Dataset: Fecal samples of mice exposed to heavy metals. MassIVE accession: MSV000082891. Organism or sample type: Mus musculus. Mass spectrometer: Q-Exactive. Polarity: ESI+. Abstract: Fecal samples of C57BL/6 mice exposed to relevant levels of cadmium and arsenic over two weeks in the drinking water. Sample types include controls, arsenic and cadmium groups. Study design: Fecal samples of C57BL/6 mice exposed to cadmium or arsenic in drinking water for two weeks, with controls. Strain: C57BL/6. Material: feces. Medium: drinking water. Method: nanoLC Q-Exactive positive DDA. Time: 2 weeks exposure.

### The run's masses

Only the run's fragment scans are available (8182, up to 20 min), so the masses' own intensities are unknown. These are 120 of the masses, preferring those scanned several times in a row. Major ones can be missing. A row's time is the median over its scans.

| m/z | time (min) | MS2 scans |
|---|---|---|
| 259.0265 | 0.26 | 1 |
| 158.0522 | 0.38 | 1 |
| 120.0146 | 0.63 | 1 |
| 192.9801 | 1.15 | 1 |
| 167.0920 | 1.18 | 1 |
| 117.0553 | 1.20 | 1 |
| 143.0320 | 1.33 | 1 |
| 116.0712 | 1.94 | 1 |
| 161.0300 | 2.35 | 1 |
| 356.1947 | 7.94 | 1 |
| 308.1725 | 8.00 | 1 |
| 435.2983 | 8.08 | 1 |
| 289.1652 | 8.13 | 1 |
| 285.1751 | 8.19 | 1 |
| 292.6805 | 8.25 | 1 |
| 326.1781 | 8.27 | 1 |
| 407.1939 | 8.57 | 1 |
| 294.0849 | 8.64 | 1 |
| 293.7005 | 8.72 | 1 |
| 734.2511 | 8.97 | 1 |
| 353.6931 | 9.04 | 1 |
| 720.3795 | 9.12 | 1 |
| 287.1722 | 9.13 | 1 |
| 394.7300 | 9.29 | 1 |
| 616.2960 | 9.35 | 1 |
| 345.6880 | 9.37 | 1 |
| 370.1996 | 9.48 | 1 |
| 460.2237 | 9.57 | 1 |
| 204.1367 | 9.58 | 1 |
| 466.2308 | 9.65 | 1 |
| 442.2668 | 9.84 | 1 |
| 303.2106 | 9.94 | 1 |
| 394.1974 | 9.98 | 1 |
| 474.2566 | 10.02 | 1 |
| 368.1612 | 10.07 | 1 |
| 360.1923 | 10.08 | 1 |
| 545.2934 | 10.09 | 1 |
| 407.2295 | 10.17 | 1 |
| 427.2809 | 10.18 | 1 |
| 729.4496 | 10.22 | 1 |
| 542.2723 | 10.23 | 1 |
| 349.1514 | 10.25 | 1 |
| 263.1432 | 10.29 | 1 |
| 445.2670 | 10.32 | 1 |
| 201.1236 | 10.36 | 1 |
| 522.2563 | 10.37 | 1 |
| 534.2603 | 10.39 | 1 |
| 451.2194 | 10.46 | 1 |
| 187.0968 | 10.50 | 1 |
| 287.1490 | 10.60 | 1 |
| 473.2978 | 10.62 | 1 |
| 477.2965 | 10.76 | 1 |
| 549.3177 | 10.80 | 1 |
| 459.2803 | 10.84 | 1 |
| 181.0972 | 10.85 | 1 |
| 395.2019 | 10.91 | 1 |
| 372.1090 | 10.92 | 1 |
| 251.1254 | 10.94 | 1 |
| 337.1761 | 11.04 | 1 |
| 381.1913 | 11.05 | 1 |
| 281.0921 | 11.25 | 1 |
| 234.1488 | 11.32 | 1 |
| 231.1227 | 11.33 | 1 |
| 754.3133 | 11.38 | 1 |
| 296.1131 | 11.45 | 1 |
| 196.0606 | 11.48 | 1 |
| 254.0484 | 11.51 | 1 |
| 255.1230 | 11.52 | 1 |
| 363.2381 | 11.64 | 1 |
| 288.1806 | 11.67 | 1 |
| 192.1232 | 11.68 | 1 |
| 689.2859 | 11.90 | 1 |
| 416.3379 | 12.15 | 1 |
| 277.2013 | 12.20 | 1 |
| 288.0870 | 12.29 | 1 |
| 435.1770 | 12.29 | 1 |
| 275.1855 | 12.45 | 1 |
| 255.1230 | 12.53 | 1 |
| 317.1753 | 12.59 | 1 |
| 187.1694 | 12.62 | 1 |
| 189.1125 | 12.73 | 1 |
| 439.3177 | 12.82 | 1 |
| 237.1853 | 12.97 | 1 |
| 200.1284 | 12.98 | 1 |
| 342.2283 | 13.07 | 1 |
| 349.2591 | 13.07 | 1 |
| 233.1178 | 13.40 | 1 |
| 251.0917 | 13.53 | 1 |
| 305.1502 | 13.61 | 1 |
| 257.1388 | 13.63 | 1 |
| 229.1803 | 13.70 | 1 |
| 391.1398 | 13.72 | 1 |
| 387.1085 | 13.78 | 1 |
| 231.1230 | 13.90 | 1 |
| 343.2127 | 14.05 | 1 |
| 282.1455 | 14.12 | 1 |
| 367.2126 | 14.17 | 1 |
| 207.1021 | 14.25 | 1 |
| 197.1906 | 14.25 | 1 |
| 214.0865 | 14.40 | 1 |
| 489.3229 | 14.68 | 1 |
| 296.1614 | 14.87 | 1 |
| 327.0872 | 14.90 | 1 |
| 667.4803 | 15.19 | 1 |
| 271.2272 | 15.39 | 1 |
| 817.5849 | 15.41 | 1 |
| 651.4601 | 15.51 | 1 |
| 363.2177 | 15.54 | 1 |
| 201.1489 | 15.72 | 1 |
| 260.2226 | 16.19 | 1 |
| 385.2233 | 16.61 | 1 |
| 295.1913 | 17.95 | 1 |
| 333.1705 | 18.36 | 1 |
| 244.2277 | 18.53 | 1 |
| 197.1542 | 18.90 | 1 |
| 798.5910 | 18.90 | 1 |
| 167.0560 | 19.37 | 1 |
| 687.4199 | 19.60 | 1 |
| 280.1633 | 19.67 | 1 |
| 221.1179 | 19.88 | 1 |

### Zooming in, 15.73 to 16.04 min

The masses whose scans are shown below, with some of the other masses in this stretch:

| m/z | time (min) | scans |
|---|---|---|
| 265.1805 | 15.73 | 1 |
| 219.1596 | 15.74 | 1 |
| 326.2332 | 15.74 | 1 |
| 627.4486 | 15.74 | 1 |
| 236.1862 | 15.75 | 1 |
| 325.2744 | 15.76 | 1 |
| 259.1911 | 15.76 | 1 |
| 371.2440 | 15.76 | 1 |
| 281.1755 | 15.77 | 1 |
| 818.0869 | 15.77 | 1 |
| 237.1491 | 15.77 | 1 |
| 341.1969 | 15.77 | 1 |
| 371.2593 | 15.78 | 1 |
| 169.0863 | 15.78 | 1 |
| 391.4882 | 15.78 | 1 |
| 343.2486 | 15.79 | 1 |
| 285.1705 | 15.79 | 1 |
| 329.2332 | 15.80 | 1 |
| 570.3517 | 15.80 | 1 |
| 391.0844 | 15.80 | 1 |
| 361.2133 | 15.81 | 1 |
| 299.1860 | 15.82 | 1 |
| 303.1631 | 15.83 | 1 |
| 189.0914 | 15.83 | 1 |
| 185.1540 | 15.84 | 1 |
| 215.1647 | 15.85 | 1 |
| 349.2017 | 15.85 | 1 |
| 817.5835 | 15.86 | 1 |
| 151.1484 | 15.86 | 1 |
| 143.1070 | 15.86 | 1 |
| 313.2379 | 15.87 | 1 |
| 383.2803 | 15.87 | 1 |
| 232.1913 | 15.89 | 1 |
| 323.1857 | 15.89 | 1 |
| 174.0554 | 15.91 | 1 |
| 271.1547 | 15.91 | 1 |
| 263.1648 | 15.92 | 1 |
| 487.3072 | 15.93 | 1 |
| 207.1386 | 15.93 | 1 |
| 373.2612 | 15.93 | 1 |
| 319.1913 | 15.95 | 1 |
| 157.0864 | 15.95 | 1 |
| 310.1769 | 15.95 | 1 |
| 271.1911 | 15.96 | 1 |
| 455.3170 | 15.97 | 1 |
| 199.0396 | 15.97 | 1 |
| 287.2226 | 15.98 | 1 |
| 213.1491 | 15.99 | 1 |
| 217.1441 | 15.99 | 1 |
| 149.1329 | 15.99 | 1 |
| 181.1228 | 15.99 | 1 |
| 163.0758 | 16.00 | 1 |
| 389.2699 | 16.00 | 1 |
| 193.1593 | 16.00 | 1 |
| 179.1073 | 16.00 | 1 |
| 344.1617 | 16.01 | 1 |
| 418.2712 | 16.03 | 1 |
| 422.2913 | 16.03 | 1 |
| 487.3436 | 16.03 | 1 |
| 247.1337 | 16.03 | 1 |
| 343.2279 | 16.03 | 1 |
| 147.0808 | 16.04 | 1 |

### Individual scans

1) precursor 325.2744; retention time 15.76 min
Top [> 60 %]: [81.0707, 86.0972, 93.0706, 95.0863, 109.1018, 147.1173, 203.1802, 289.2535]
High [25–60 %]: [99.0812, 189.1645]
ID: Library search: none. No formula scored well. Neutral losses: 2 H2O to 289.2535. Small ions: 109.1018 C8H13+, 95.0863 C7H11+, 93.0706 C7H9+, 86.0972 C5H12N+, 81.0707 C6H9+.

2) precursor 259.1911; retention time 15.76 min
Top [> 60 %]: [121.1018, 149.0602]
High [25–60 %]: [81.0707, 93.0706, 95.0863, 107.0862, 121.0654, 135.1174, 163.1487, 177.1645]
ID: Ion C14H27O4+, likely [M+H]+ of C14H26O4; structure open. Estimated probability 0.87.

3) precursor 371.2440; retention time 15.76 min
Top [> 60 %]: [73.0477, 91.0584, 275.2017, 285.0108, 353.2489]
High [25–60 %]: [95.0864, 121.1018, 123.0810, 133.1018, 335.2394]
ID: Composition C20H35O6+; not identified further. This ion alone may not settle the call. Estimated probability 0.93.

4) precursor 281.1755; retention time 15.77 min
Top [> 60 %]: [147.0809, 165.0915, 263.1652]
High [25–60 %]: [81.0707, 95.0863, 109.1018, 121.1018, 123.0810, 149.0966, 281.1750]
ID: Composition C16H25O4+; not identified further. Estimated probability 1.00.

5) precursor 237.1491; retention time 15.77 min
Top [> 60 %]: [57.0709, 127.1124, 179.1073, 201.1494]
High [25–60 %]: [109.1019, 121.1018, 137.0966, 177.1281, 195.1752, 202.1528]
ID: Ion C14H21O3+, likely [M+H]+ of C14H20O3; structure open. Estimated probability 0.82.

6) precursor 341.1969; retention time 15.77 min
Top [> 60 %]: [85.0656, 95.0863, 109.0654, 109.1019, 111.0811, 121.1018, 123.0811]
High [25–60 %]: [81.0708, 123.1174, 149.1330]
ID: Composition C18H29O6+; not identified further. Estimated probability 0.98.

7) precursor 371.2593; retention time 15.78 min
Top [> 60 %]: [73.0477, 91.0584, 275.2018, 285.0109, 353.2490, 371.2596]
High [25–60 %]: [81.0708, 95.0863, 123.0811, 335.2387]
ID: Ion C24H35O3+, likely [M+H-2H2O]+ of C24H38O5; structure open. Estimated probability 0.73. Likely class: Steroids and steroid derivatives.

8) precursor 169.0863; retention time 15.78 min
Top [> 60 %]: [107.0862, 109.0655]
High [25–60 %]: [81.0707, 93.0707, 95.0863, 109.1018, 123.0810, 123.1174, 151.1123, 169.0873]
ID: Ion C9H13O3+, likely [M+H]+ of C9H12O3; structure open. Estimated probability 0.78.

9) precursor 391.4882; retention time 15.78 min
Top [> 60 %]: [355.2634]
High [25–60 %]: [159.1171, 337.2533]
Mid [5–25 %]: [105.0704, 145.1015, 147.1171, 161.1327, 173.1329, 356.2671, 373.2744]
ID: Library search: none. No formula scored well. Small ions: 173.1329 C13H17+, 161.1327 C12H17+, 159.1171 C12H15+, 145.1015 C11H13+, 105.0704 C8H9+.

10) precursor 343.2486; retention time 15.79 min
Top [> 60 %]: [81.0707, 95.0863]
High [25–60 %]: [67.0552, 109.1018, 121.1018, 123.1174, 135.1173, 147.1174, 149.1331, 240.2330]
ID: Ion C19H35O5+, likely [M+H]+ of C19H34O5; structure open. Estimated probability 0.85.

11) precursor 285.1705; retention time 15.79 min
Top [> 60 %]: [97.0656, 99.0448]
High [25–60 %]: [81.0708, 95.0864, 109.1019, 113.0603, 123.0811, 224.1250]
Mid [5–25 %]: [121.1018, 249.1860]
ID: Ion C15H25O5+, likely [M+H]+ of C15H24O5; structure open. Estimated probability 0.80.
Structure candidates for C15H24O5 [M+H]+, most likely first: Dihydroartemisinin, CC1CCC2C(C)C(O)OC3OC4(C)CCC1C32OO4, p=0.11; CC1CCC2C(C)CCC3C(C)C(=O)OC(O1)C23OO, p=0.11; CC1CCC2C(C)C(O)OC3OCC4(C)CC1C32OO4, p=0.08; CC1C(O)OC2OC3(C)CCC4(C)CCCC1C24OO3, p=0.05; CC1CCC2C(C)(O)COC3OC4(C)CCC1C32OO4, p=0.04; none of these, p=0.61

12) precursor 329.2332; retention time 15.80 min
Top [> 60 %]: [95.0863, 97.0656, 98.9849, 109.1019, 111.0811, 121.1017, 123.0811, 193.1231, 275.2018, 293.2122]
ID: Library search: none. No formula scored well. Neutral losses: 2 H2O to 293.2122, 3 H2O to 275.2018. Small ions: 123.0811 C8H11O+, 121.1017 C9H13+, 109.1019 C8H13+, 97.0656 C6H9O+, 95.0863 C7H11+.

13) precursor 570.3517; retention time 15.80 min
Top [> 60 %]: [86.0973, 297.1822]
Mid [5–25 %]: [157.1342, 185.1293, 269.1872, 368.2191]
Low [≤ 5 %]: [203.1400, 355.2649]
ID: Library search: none. No formula scored well. Small ions: 86.0973 C5H12N+.

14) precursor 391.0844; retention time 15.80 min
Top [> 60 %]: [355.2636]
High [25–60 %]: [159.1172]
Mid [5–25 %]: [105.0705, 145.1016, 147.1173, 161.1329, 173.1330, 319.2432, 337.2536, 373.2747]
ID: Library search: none. No formula scored well. Small ions: 173.1330 C13H17+, 161.1329 C12H17+, 159.1172 C12H15+, 145.1016 C11H13+, 105.0705 C8H9+.

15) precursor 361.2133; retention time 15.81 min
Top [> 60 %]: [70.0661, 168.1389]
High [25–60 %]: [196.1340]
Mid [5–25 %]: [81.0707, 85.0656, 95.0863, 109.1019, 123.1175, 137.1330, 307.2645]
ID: [M+H]+ of C20H28N2O4; a weak lead is CC(C)(C)CC(=O)N1CCCC1C(=O)NC(Cc1ccccc1)C(=O)O or something close to it. Estimated probability 0.51. Likely class: Carboxylic acids and derivatives.

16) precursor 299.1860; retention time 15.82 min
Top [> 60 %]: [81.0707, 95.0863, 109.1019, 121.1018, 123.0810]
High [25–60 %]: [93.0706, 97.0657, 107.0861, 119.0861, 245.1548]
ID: Composition C16H27O5+; not identified further. This ion alone may not settle the call. Estimated probability 0.98.

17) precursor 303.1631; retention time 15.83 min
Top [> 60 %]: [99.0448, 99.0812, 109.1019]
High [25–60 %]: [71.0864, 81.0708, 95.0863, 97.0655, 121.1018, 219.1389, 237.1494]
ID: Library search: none. Candidate ion formulas, none certain: C15H27O4S+ 0.79. Top candidate: [M+H]+ of C15H26O4S. Small ions: 109.1019 C8H13+, 99.0812 C6H11O+, 99.0448 C5H7O2+, 97.0655 C6H9O+, 95.0863 C7H11+.

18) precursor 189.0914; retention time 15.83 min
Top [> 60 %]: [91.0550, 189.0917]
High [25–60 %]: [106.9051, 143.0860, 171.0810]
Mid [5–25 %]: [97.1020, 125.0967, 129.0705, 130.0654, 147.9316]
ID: Composition C12H13O2+; not identified further. Estimated probability 1.00.

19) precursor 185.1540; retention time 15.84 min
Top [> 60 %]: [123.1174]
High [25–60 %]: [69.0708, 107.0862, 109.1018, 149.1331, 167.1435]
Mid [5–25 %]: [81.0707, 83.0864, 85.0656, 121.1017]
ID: Ion C11H21O2+, likely [M+H]+ of C11H20O2; structure open. Estimated probability 0.97.

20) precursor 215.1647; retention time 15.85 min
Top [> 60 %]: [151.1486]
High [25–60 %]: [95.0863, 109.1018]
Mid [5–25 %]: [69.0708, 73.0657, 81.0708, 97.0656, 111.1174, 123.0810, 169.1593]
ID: Ion C12H23O3+, likely [M+H]+ of C12H22O3; structure open. Estimated probability 0.98.

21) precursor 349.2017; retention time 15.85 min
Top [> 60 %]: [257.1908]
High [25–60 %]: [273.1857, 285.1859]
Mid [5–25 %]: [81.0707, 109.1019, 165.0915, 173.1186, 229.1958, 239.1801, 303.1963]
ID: Composition C20H29O5+; not identified further. Estimated probability 1.00.

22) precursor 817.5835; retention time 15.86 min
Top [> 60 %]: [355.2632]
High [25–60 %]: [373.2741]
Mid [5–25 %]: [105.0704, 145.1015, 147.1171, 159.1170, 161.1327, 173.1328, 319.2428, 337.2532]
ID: Composition C48H81O10+; not identified further.

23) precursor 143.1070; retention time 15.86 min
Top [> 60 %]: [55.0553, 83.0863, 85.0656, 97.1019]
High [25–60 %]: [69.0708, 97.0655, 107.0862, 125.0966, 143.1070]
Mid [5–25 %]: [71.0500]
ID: Ion C8H15O2+, likely [M+H]+ of C8H14O2; structure open. Estimated probability 0.83.

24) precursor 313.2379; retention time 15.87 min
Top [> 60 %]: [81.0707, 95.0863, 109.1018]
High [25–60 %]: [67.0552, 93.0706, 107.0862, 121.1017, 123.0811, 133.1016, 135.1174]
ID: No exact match. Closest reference: FA 18:3;O ([M+H]+ 295.2268), shifted by +18.0106 (+H2O). 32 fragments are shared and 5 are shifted. Ion formula C18H33O4+. Likely change: water added: a hydrated form, or a less dehydrated ion of the same compound. The formula is firmer than the structure.

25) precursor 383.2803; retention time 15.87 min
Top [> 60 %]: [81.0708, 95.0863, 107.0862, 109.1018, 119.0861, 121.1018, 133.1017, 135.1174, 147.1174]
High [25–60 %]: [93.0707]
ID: Ion C22H39O5+, likely [M+H]+ of C22H38O5; structure open. Estimated probability 0.94. Likely class: Prenol lipids.

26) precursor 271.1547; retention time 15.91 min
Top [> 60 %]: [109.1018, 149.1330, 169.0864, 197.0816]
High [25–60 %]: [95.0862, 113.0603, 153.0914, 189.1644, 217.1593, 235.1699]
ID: Ion C14H23O5+, likely [M+H]+ of C14H22O5; structure open. Estimated probability 0.79.

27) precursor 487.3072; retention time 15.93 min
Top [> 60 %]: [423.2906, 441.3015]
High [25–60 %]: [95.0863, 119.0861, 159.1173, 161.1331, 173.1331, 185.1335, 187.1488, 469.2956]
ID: Composition C29H43O6+; not identified further. Estimated probability 1.00.

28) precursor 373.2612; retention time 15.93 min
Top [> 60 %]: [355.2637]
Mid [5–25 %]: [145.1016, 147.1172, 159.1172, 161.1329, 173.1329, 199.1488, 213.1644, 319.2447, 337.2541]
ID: Best ion formula, uncertain: C20H37O6+. This ion alone may not settle the call. Much of the strong signal is not assigned to this ion.

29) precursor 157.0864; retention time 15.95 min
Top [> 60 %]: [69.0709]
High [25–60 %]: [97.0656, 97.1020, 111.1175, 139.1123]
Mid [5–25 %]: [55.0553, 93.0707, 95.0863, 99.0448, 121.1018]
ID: Ion C8H13O3+, likely [M+H]+ of C8H12O3; structure open. Estimated probability 0.75.

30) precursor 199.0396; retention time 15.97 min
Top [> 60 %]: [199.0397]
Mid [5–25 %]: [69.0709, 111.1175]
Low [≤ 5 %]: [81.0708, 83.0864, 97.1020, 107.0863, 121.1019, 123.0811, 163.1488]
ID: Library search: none. No formula scored well.

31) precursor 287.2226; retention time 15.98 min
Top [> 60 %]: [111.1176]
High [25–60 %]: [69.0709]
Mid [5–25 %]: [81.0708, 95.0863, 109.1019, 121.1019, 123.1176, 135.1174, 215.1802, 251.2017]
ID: Ion C16H31O4+, likely [M+H]+ of C16H30O4; structure open. Estimated probability 0.85.

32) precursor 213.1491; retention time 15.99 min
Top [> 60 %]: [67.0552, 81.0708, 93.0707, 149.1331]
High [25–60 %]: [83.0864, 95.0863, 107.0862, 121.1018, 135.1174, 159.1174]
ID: Composition C12H21O3+; not identified further. Estimated probability 1.00.

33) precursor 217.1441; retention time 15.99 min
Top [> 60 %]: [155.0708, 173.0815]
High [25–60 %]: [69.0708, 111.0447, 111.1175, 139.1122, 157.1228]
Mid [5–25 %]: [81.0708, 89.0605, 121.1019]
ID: Ion C11H21O4+, likely [M+H]+ of C11H20O4; structure open. Estimated probability 0.93.
Structure candidates for C11H20O4 [M+H]+, most likely first: Undecanedioic acid, O=C(O)CCCCCCCCCC(=O)O, p=0.08; 10-Methoxy-10-oxodecanoic acid, COC(=O)CCCCCCCCC(=O)O, p=0.06; none of these, p=0.86

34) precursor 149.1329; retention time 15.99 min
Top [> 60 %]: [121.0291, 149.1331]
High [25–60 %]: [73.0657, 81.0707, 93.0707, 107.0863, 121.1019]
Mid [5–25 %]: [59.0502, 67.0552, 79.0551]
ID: Composition C11H17+; not identified further. Estimated probability 1.00.

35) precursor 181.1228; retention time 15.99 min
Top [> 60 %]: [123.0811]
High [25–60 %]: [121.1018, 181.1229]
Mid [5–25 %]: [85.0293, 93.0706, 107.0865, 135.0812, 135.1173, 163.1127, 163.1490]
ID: Composition C11H17O2+; not identified further. Estimated probability 1.00.

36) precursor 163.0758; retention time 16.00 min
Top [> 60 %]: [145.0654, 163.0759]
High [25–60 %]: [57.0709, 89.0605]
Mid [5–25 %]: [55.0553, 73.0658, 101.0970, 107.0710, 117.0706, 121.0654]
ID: Composition C10H11O2+; not identified further. Estimated probability 1.00.

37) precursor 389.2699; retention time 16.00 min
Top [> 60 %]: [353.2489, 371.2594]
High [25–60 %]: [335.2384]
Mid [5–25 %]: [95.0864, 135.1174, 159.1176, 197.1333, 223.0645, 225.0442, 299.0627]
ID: Composition C24H37O4+; not identified further. Estimated probability 1.00. Likely class: Steroids and steroid derivatives.

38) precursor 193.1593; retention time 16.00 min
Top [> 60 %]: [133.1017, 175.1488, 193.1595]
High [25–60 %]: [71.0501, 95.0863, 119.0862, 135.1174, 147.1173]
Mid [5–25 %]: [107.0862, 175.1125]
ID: Composition C13H21O+; not identified further. Possibly formed in the source. Estimated probability 1.00.

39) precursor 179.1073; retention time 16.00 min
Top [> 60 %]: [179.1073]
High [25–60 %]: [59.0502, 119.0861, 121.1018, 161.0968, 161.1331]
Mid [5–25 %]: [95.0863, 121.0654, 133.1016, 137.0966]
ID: Composition C11H15O2+; not identified further. Estimated probability 1.00.

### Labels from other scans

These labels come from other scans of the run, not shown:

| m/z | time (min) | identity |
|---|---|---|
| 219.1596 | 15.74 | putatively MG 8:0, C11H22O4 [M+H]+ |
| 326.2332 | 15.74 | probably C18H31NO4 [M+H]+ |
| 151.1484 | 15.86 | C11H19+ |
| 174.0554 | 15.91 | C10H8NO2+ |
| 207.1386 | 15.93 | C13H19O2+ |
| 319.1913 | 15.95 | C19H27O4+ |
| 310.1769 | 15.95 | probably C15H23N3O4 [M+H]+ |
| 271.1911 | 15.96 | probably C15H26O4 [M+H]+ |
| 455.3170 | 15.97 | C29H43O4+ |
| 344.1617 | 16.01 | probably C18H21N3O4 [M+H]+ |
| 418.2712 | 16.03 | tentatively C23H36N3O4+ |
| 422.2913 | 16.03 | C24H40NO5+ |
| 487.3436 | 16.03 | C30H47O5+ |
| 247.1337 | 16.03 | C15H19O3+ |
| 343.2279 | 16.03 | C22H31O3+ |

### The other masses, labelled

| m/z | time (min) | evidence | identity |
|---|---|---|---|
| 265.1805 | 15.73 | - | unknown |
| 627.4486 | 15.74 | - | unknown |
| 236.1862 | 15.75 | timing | probably [M+NH4]+ of the molecule that gives 219.1596 (putatively MG 8:0) |
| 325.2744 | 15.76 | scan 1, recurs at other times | unknown (perhaps background, or a peak's tail) |
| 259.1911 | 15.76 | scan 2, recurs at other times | probably C14H26O4 [M+H]+ (perhaps background, or a peak's tail) |
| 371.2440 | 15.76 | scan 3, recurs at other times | probably C20H35O6+ (perhaps background, or a peak's tail) |
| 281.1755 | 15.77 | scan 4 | C16H25O4+ |
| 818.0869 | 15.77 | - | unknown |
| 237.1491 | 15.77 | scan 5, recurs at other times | probably C14H20O3 [M+H]+ (perhaps background, or a peak's tail) |
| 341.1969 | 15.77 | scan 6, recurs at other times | C18H29O6+ (perhaps background, or a peak's tail) |
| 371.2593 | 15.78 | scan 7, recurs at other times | probably C24H38O5 [M+H-2H2O]+ (perhaps background, or a peak's tail) |
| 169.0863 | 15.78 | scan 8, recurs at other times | probably C9H12O3 [M+H]+ (perhaps background, or a peak's tail) |
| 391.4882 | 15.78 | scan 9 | unknown |
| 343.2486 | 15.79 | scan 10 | probably C19H34O5 [M+H]+ |
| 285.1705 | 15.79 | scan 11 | probably C15H24O5 [M+H]+ |
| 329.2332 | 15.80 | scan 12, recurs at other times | unknown (perhaps background, or a peak's tail) |
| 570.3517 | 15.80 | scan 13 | unknown |
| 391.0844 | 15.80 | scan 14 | unknown |
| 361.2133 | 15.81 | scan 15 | tentatively CC(C)(C)CC(=O)N1CCCC1C(=O)NC(Cc1ccccc1)C(=O)O or an isomer, C20H28N2O4 [M+H]+ |
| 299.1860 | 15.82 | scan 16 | probably C16H27O5+ |
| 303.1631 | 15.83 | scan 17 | unknown |
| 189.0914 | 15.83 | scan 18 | C12H13O2+ |
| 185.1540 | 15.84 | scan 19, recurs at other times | probably C11H20O2 [M+H]+ (perhaps background, or a peak's tail) |
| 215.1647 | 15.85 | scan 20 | probably C12H22O3 [M+H]+ |
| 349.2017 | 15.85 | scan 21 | C20H29O5+ |
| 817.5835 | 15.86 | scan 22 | probably C48H81O10+ |
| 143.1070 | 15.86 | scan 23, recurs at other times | probably C8H14O2 [M+H]+ (perhaps background, or a peak's tail) |
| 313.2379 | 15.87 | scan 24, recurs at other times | C18H33O4+ (perhaps background, or a peak's tail) |
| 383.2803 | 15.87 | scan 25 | probably C22H38O5 [M+H]+ |
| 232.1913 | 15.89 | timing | probably [M+NH4]+ of the molecule that gives 215.1647 (C12H22O3) |
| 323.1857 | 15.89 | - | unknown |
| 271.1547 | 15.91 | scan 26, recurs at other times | probably C14H22O5 [M+H]+ (perhaps background, or a peak's tail) |
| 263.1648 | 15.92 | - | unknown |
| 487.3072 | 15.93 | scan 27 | C29H43O6+ |
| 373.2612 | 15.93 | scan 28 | tentatively C20H37O6+ (the spectrum may be mixed) |
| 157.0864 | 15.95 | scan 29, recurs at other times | probably C8H12O3 [M+H]+ (perhaps background, or a peak's tail) |
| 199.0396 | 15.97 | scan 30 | unknown |
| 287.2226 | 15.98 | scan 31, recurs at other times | probably C16H30O4 [M+H]+ (perhaps background, or a peak's tail) |
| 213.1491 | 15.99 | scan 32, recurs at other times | C12H21O3+ (perhaps background, or a peak's tail) |
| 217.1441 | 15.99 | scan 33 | probably C11H20O4 [M+H]+ |
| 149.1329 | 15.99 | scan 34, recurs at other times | C11H17+ (perhaps background, or a peak's tail) |
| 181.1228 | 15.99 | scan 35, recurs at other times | C11H17O2+ (perhaps background, or a peak's tail) |
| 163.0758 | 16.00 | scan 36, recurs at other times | C10H11O2+ (perhaps background, or a peak's tail) |
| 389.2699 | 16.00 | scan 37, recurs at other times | C24H37O4+ (perhaps background, or a peak's tail) |
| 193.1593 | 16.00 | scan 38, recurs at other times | C13H21O+ (perhaps background, or a peak's tail) |
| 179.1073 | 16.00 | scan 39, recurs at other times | C11H15O2+ (perhaps background, or a peak's tail) |
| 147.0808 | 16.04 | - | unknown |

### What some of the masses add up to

- At 15.74 min, 2 masses probably come from one molecule, putatively MG 8:0 (C11H22O4): 219.1596 [M+H]+ and 236.1862 [M+NH4]+.
- At 15.85 min, 2 masses probably come from one molecule, C12H22O3: 215.1647 [M+H]+ and 232.1913 [M+NH4]+.